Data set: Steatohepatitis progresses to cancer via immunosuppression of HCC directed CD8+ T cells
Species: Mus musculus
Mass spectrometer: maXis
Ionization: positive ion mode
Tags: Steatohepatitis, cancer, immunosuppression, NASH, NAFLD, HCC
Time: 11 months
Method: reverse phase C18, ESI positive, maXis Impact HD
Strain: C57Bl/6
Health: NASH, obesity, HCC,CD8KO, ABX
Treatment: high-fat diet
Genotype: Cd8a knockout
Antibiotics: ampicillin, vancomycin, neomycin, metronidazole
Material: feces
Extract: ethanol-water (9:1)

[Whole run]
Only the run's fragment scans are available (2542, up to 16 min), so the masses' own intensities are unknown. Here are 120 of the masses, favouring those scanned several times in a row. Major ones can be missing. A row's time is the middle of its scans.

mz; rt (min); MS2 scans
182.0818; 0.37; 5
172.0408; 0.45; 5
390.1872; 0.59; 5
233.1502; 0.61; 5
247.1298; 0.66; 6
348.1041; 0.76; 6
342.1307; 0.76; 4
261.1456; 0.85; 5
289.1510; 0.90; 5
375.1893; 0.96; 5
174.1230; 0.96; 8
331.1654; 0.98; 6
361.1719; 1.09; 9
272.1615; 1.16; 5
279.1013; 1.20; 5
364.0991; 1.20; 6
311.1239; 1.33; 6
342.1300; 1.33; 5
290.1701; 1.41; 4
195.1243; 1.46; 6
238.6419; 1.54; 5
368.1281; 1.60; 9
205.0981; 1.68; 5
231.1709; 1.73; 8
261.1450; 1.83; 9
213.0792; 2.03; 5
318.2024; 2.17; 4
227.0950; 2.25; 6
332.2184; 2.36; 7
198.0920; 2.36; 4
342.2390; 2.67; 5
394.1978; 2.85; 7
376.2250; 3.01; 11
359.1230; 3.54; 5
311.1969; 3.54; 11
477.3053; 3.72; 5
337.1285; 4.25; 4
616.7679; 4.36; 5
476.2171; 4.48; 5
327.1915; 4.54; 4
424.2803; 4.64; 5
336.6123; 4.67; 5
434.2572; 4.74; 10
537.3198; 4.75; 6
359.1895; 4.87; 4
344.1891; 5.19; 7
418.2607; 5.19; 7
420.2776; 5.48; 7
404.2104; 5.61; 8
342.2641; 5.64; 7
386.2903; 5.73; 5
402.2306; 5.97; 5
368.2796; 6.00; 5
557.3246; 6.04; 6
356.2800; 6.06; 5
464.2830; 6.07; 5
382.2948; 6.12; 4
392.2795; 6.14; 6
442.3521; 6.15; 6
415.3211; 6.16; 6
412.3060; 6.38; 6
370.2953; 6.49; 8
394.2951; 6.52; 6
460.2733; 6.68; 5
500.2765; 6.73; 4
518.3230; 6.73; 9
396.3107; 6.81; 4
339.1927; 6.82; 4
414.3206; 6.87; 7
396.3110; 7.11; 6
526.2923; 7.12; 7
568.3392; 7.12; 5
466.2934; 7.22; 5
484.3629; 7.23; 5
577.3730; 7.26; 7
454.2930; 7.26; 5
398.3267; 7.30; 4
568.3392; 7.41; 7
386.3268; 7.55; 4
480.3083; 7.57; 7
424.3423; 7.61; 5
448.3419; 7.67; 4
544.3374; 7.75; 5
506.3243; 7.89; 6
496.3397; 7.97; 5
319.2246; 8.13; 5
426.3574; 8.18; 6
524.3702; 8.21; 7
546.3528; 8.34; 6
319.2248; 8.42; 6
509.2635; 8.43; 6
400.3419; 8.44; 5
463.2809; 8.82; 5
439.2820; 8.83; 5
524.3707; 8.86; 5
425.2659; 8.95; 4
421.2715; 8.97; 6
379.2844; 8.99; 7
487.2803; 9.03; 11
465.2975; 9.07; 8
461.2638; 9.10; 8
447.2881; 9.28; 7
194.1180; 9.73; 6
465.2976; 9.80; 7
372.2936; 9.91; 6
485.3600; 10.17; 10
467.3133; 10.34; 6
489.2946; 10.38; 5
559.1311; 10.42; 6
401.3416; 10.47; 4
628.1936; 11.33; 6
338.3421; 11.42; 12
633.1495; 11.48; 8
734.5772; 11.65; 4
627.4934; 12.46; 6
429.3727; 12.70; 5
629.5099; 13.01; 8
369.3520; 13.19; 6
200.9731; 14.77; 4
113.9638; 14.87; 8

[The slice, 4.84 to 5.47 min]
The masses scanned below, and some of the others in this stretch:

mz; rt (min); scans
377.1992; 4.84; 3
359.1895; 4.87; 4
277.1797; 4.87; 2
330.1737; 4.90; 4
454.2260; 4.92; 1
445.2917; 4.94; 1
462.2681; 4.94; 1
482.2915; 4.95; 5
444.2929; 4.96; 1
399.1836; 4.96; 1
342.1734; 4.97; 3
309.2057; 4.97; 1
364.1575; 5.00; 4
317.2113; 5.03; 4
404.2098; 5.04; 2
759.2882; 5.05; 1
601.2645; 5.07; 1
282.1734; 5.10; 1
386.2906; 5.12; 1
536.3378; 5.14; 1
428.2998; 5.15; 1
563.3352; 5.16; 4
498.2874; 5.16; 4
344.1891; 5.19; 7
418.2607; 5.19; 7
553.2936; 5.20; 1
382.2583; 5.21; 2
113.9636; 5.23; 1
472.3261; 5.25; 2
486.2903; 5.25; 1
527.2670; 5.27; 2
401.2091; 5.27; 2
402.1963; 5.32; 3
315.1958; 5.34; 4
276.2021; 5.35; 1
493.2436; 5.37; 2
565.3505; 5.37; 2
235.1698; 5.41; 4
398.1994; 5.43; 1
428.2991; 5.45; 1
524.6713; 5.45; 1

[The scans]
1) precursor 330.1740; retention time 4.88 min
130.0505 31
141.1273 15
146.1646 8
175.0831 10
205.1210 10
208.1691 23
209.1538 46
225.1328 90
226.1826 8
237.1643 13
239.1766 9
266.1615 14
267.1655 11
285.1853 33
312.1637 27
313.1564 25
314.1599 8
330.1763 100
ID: C16H28NO4S+; most likely C16H27NO4S as [M+H]+. No structure assigned. Likely class: Carboxylic acids and derivatives.
Peaks: 330.1763 = precursor | 312.1637 = C16H26NO3S+ | 225.1328 = C13H21OS+ | 209.1538 = C13H21O2+ | 208.1691 = C13H22NO+ | 205.1210 = C13H17O2+ | 141.1273 = C9H17O+ | 130.0505 = C5H8NO3+

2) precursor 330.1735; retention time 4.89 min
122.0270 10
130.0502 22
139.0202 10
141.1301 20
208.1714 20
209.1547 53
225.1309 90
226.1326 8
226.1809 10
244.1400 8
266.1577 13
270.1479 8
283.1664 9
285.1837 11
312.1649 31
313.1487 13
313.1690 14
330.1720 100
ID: C16H28NO4S+; most likely C16H27NO4S as [M+H]+. No structure assigned. Likely class: Carboxylic acids and derivatives.
Peaks: 330.1720 = precursor | 313.1487 = C16H25O4S+ | 312.1649 = C16H26NO3S+ | 266.1577 = C15H24NOS+ | 226.1809 = C13H24NO2+ | 225.1309 = C13H21OS+ | 209.1547 = C13H21O2+ | 208.1714 = C13H22NO+ | 139.0202 = C7H7OS+ | 130.0502 = C5H8NO3+ | 122.0270 = C3H8NO2S+

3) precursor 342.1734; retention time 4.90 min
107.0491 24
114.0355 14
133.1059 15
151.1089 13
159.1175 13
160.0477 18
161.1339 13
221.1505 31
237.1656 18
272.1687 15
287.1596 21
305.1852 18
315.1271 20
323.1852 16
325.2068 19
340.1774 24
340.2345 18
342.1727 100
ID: Best ion formula, uncertain: C17H28NO4S+. This scan alone may not settle the call.

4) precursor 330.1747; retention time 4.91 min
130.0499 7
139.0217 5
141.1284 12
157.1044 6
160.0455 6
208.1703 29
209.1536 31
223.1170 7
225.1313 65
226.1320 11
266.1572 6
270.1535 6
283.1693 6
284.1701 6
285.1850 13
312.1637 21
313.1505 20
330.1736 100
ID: C16H28NO4S+; most likely C16H27NO4S as [M+H]+. No structure assigned. Likely class: Carboxylic acids and derivatives.
Peaks: 330.1736 = precursor | 312.1637 = C16H26NO3S+ | 284.1701 = C15H26NO2S+ | 270.1535 = C14H24NO2S+ | 266.1572 = C15H24NOS+ | 225.1313 = C13H21OS+ | 223.1170 = C13H19OS+ | 209.1536 = C13H21O2+ | 208.1703 = C13H22NO+ | 157.1044 = C9H17S+ | 141.1284 = C9H17O+ | 139.0217 = C7H7OS+ | 130.0499 = C5H8NO3+

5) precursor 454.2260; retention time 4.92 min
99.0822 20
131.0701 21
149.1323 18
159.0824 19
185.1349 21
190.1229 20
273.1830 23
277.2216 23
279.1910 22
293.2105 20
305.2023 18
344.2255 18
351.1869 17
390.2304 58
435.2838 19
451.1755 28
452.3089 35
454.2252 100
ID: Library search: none. No formula scored well.

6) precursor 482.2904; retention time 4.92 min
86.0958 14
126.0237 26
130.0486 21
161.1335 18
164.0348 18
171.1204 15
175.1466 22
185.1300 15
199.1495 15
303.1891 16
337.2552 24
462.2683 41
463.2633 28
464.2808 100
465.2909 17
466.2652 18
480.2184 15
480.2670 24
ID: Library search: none. No formula scored well. Precursor loses H2O to 464.2808. Small ions: 86.0958 C5H12N+.

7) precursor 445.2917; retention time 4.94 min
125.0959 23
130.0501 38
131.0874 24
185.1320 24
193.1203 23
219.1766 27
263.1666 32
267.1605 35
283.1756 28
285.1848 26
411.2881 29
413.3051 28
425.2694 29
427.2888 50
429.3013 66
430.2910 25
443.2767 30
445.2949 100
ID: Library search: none. No formula scored well.

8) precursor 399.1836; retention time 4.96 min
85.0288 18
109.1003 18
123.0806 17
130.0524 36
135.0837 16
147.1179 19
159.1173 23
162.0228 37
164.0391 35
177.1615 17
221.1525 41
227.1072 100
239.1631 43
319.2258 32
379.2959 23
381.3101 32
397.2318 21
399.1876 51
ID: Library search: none. No formula scored well. Precursor loses SO3 to 319.2258. Small ions: 159.1173 C12H15+, 85.0288 C4H5O2+.

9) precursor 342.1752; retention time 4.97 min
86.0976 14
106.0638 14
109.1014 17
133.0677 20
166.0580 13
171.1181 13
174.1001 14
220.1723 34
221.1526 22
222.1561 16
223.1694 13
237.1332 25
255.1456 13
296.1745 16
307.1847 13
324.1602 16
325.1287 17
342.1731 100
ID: Best ion formula, uncertain: C17H28NO4S+. This scan alone may not settle the call.
Peaks: 342.1731 = precursor | 324.1602 = C17H26NO3S+ | 237.1332 = C14H21OS+ | 223.1694 = C14H23O2+ | 221.1526 = C14H21O2+ | 171.1181 = C13H15+ | 133.0677 = C6H13OS+ | 109.1014 = C8H13+ | 106.0638 = C7H8N+ | 86.0976 = C5H12N+

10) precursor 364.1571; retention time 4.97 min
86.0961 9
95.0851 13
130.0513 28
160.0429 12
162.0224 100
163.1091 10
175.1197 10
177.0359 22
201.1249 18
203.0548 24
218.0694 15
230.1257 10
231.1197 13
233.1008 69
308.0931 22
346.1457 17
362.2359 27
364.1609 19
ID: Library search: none. No formula scored well. Precursor loses H2O to 346.1457, C4H8 to 308.0931. Small ions: 86.0961 C5H12N+.

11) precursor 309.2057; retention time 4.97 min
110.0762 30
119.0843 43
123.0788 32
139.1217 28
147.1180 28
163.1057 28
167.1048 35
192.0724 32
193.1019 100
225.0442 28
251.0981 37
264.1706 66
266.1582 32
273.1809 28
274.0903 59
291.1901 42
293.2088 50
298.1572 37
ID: Best ion formula, uncertain: C18H29O4+. This scan alone may not settle the call. Much of the strong signal is not assigned to this ion.

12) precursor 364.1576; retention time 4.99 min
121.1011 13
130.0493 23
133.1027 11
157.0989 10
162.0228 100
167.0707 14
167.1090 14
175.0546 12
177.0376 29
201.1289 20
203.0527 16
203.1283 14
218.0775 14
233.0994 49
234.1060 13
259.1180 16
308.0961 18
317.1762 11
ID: Best ion formula, uncertain: C19H26NO4S+.
Peaks: 317.1762 = C19H25O4+ | 308.0961 = C15H18NO4S+ | 233.0994 = C14H17OS+ | 203.1283 = C10H19O4+ | 203.0527 = C12H11OS+ | 177.0376 = C10H9OS+ | 167.0707 = C9H11O3+ | 162.0228 = C5H8NO3S+ | 133.1027 = C10H13+ | 130.0493 = C5H8NO3+ | 121.1011 = C9H13+

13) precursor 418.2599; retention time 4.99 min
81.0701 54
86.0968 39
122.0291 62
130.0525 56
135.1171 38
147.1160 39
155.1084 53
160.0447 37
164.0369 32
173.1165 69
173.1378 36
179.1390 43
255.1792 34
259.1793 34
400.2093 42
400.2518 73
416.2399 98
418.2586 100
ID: Best ion formula, uncertain: C21H40NO5S+. This scan alone may not settle the call.

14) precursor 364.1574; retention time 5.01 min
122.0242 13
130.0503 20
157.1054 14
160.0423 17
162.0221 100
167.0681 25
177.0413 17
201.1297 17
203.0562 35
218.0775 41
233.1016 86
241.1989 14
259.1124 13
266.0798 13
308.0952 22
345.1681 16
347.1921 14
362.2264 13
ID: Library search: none. No formula scored well. Precursor loses C4H8 to 308.0952.

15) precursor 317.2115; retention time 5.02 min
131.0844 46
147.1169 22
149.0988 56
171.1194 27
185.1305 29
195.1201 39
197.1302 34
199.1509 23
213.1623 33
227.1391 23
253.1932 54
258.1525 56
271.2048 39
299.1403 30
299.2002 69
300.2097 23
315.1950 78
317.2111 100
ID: C20H29O3+; most likely C20H28O3 as [M+H]+. No structure assigned.
Peaks: 317.2111 = precursor | 299.2002 = C20H27O2+ | 271.2048 = C19H27O+ | 253.1932 = C19H25+ | 213.1623 = C16H21+ | 197.1302 = C15H17+ | 185.1305 = C14H17+ | 147.1169 = C11H15+ | 131.0844 = C10H11+

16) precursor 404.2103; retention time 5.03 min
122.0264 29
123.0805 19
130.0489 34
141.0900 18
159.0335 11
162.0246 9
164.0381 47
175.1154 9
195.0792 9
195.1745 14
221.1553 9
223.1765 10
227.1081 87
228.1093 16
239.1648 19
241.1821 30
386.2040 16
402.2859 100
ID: Best ion formula, uncertain: C19H34NO6S+. This scan alone may not settle the call.
Peaks: 239.1648 = C14H23O3+ | 227.1081 = C12H19O2S+ | 195.1745 = C13H23O+ | 195.0792 = C14H11O+ | 175.1154 = C9H19OS+ | 164.0381 = C5H10NO3S+ | 141.0900 = C8H13O2+ | 130.0489 = C5H8NO3+ | 123.0805 = C8H11O+ | 122.0264 = C3H8NO2S+

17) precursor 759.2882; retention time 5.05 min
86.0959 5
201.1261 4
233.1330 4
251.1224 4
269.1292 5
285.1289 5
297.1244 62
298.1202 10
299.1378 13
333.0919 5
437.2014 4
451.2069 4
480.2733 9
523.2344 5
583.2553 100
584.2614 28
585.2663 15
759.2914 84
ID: C39H43N4O12+; most likely C39H42N4O12 as [M+H]+. No structure assigned. Likely class: Tetrapyrroles and derivatives.
Peaks: 759.2914 = precursor | 583.2553 = C33H35N4O6+ | 269.1292 = C16H17N2O2+ | 251.1224 = C9H19N2O6+ | 233.1330 = C18H17+ | 201.1261 = C14H17O+ | 86.0959 = C5H12N+

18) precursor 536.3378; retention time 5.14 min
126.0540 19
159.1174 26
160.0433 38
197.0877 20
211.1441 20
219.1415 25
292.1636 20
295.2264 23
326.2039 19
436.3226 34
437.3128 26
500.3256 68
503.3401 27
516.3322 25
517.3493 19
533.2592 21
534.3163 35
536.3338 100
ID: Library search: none. No formula scored well. Precursor loses HF to 516.3322. Small ions: 159.1174 C12H15+.

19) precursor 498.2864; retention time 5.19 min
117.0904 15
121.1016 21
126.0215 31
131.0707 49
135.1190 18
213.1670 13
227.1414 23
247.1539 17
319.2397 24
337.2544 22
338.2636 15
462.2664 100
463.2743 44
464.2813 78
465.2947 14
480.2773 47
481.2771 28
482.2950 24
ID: Taurocholic acid, CC(CCC(=O)NCCS(=O)(=O)O)C1CCC2C3C(O)CC4CC(O)CCC4(C)C3CC(O)C12C or a close isomer (C26H45NO7S, [M+H-H2O]+).
Peaks: 480.2773 = C26H42NO5S+ | 462.2664 = C26H40NO4S+ | 319.2397 = C24H31+ | 227.1414 = C16H19O+ | 213.1670 = C13H25S+ | 131.0707 = C6H11O3+ | 126.0215 = C2H8NO3S+ | 121.1016 = C9H13+ | 117.0904 = C6H13O2+
Ranked candidates: Taurocholic acid, CC(CCC(=O)NCCS(=O)(=O)O)C1CCC2C3C(O)CC4CC(O)CCC4(C)C3CC(O)C12C as [M+H-H2O]+, p=44% | CC(CCC(=O)NCCS(=O)(=O)O)C1CCC2C3=CCC4CC(O)CCC4(C)C3CC(O)C21C as [M+H]+ (in silico), p=4% | taurohyocholic acid, CC(CCC(=O)NCCS(=O)(=O)O)C1CCC2C3C(O)C(O)C4CC(O)CCC4(C)C3CCC12C as [M+H-H2O]+, p=3% | not listed, p=49%

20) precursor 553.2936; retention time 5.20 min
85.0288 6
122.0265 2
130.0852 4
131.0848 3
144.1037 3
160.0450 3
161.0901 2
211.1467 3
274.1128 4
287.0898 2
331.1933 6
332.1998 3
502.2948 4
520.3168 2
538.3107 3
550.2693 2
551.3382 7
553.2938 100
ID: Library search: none. No formula scored well. Small ions: 85.0288 C4H5O2+.

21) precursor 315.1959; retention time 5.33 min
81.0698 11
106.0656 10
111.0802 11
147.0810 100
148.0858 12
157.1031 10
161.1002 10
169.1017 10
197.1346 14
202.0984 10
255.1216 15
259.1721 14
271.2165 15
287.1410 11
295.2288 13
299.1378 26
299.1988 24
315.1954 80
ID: Best ion formula, uncertain: C20H27O3+.

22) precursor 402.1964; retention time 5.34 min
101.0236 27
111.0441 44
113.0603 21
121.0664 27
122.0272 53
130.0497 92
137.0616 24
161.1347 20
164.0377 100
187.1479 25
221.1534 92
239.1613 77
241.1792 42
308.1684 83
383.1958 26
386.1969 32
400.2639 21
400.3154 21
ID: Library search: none. No formula scored well.

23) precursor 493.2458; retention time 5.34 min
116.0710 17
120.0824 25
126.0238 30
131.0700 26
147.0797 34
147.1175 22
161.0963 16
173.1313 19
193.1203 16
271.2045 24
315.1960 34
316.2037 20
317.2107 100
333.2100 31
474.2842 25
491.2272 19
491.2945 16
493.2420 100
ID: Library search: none. No formula scored well. Precursor loses C6H8O6 to 317.2107. Small ions: 116.0710 C5H10NO2+.

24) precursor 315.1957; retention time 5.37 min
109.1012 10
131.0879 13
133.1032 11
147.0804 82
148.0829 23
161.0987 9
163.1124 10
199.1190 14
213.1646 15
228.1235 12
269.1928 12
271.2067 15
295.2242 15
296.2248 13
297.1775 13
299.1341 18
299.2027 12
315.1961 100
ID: Best ion formula, uncertain: C20H27O3+.

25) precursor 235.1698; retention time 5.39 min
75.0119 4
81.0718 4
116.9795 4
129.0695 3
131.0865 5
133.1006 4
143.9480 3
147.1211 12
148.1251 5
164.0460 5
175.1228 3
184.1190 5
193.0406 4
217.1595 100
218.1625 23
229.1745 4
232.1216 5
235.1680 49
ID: C15H23O2+; most likely C15H22O2 as [M+H]+. No structure assigned.
Peaks: 235.1680 = precursor | 217.1595 = C15H21O+ | 131.0865 = C10H11+

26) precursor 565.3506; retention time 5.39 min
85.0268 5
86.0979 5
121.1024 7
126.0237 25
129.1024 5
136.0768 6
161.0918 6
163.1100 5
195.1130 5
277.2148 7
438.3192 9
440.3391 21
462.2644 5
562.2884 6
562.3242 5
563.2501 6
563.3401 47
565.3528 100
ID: C27H53N2O8S+; most likely C27H52N2O8S as [M+H]+. No structure assigned. Likely class: Fatty Acyls. This scan alone may not settle the call.
Peaks: 565.3528 = precursor | 462.2644 = C26H40NO4S+ | 440.3391 = C25H46NO5+ | 438.3192 = C25H44NO5+ | 195.1130 = C10H15N2O2+ | 163.1100 = C11H15O+ | 161.0918 = C6H13N2O3+ | 136.0768 = C8H10NO+ | 129.1024 = C6H13N2O+ | 121.1024 = C9H13+ | 86.0979 = C5H12N+ | 85.0268 = C4H5O2+
Ranked candidates for C27H52N2O8S [M+H]+: C[N+](C)(C)CC(CC(=O)[O-])OC(=O)CCCCCCCCCCCCCCCCC(=O)NCCS(=O)(=O)O (in silico), p=18% | not listed, p=82%

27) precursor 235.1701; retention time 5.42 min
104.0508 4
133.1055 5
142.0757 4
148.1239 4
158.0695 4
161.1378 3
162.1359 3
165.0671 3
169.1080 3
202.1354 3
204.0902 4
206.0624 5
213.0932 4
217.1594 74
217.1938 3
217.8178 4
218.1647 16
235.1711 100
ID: Best ion formula, uncertain: C15H23O2+.
Peaks: 235.1711 = precursor | 217.1594 = C15H21O+

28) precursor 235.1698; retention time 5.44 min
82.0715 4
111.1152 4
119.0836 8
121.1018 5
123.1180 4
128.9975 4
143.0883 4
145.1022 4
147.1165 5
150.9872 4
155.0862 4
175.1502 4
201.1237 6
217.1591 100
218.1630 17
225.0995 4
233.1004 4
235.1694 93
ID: C15H23O2+; most likely C15H22O2 as [M+H]+. No structure assigned.
Peaks: 235.1694 = precursor | 217.1591 = C15H21O+ | 147.1165 = C11H15+ | 145.1022 = C11H13+ | 123.1180 = C9H15+ | 121.1018 = C9H13+

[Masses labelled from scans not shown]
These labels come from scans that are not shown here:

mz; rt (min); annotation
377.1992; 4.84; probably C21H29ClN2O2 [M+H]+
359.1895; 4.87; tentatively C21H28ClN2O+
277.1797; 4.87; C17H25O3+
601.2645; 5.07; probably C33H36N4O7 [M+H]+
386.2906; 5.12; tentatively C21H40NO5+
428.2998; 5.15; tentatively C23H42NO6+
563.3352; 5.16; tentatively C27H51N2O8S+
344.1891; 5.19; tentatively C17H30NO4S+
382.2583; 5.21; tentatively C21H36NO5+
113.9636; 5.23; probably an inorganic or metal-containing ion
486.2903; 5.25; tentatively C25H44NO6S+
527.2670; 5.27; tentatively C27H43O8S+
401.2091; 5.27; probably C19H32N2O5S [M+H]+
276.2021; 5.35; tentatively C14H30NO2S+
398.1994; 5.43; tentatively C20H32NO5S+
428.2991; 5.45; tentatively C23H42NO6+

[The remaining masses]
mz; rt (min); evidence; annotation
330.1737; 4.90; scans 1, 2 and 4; probably C16H27NO4S [M+H]+
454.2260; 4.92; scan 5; unknown
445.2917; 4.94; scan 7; unknown
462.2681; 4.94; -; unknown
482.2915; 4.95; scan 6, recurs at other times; unknown (perhaps background, or a peak's tail)
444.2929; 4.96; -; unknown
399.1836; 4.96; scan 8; unknown
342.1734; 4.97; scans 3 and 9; tentatively C17H28NO4S+
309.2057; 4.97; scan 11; tentatively C18H29O4+ (the spectrum may be mixed)
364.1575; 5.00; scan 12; tentatively C19H26NO4S+
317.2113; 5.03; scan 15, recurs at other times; probably C20H28O3 [M+H]+ (perhaps background, or a peak's tail)
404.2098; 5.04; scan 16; tentatively C19H34NO6S+
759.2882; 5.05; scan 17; probably C39H42N4O12 [M+H]+
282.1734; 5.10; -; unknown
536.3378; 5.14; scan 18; unknown
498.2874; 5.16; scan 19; Taurocholic acid or an isomer, C26H45NO7S [M+H-H2O]+
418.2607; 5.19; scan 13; tentatively C21H40NO5S+
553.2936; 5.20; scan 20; unknown
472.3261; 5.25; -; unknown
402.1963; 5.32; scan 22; unknown
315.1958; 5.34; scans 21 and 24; tentatively C20H27O3+
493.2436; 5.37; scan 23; unknown
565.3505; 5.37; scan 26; probably C27H52N2O8S [M+H]+
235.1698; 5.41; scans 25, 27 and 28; probably C15H22O2 [M+H]+
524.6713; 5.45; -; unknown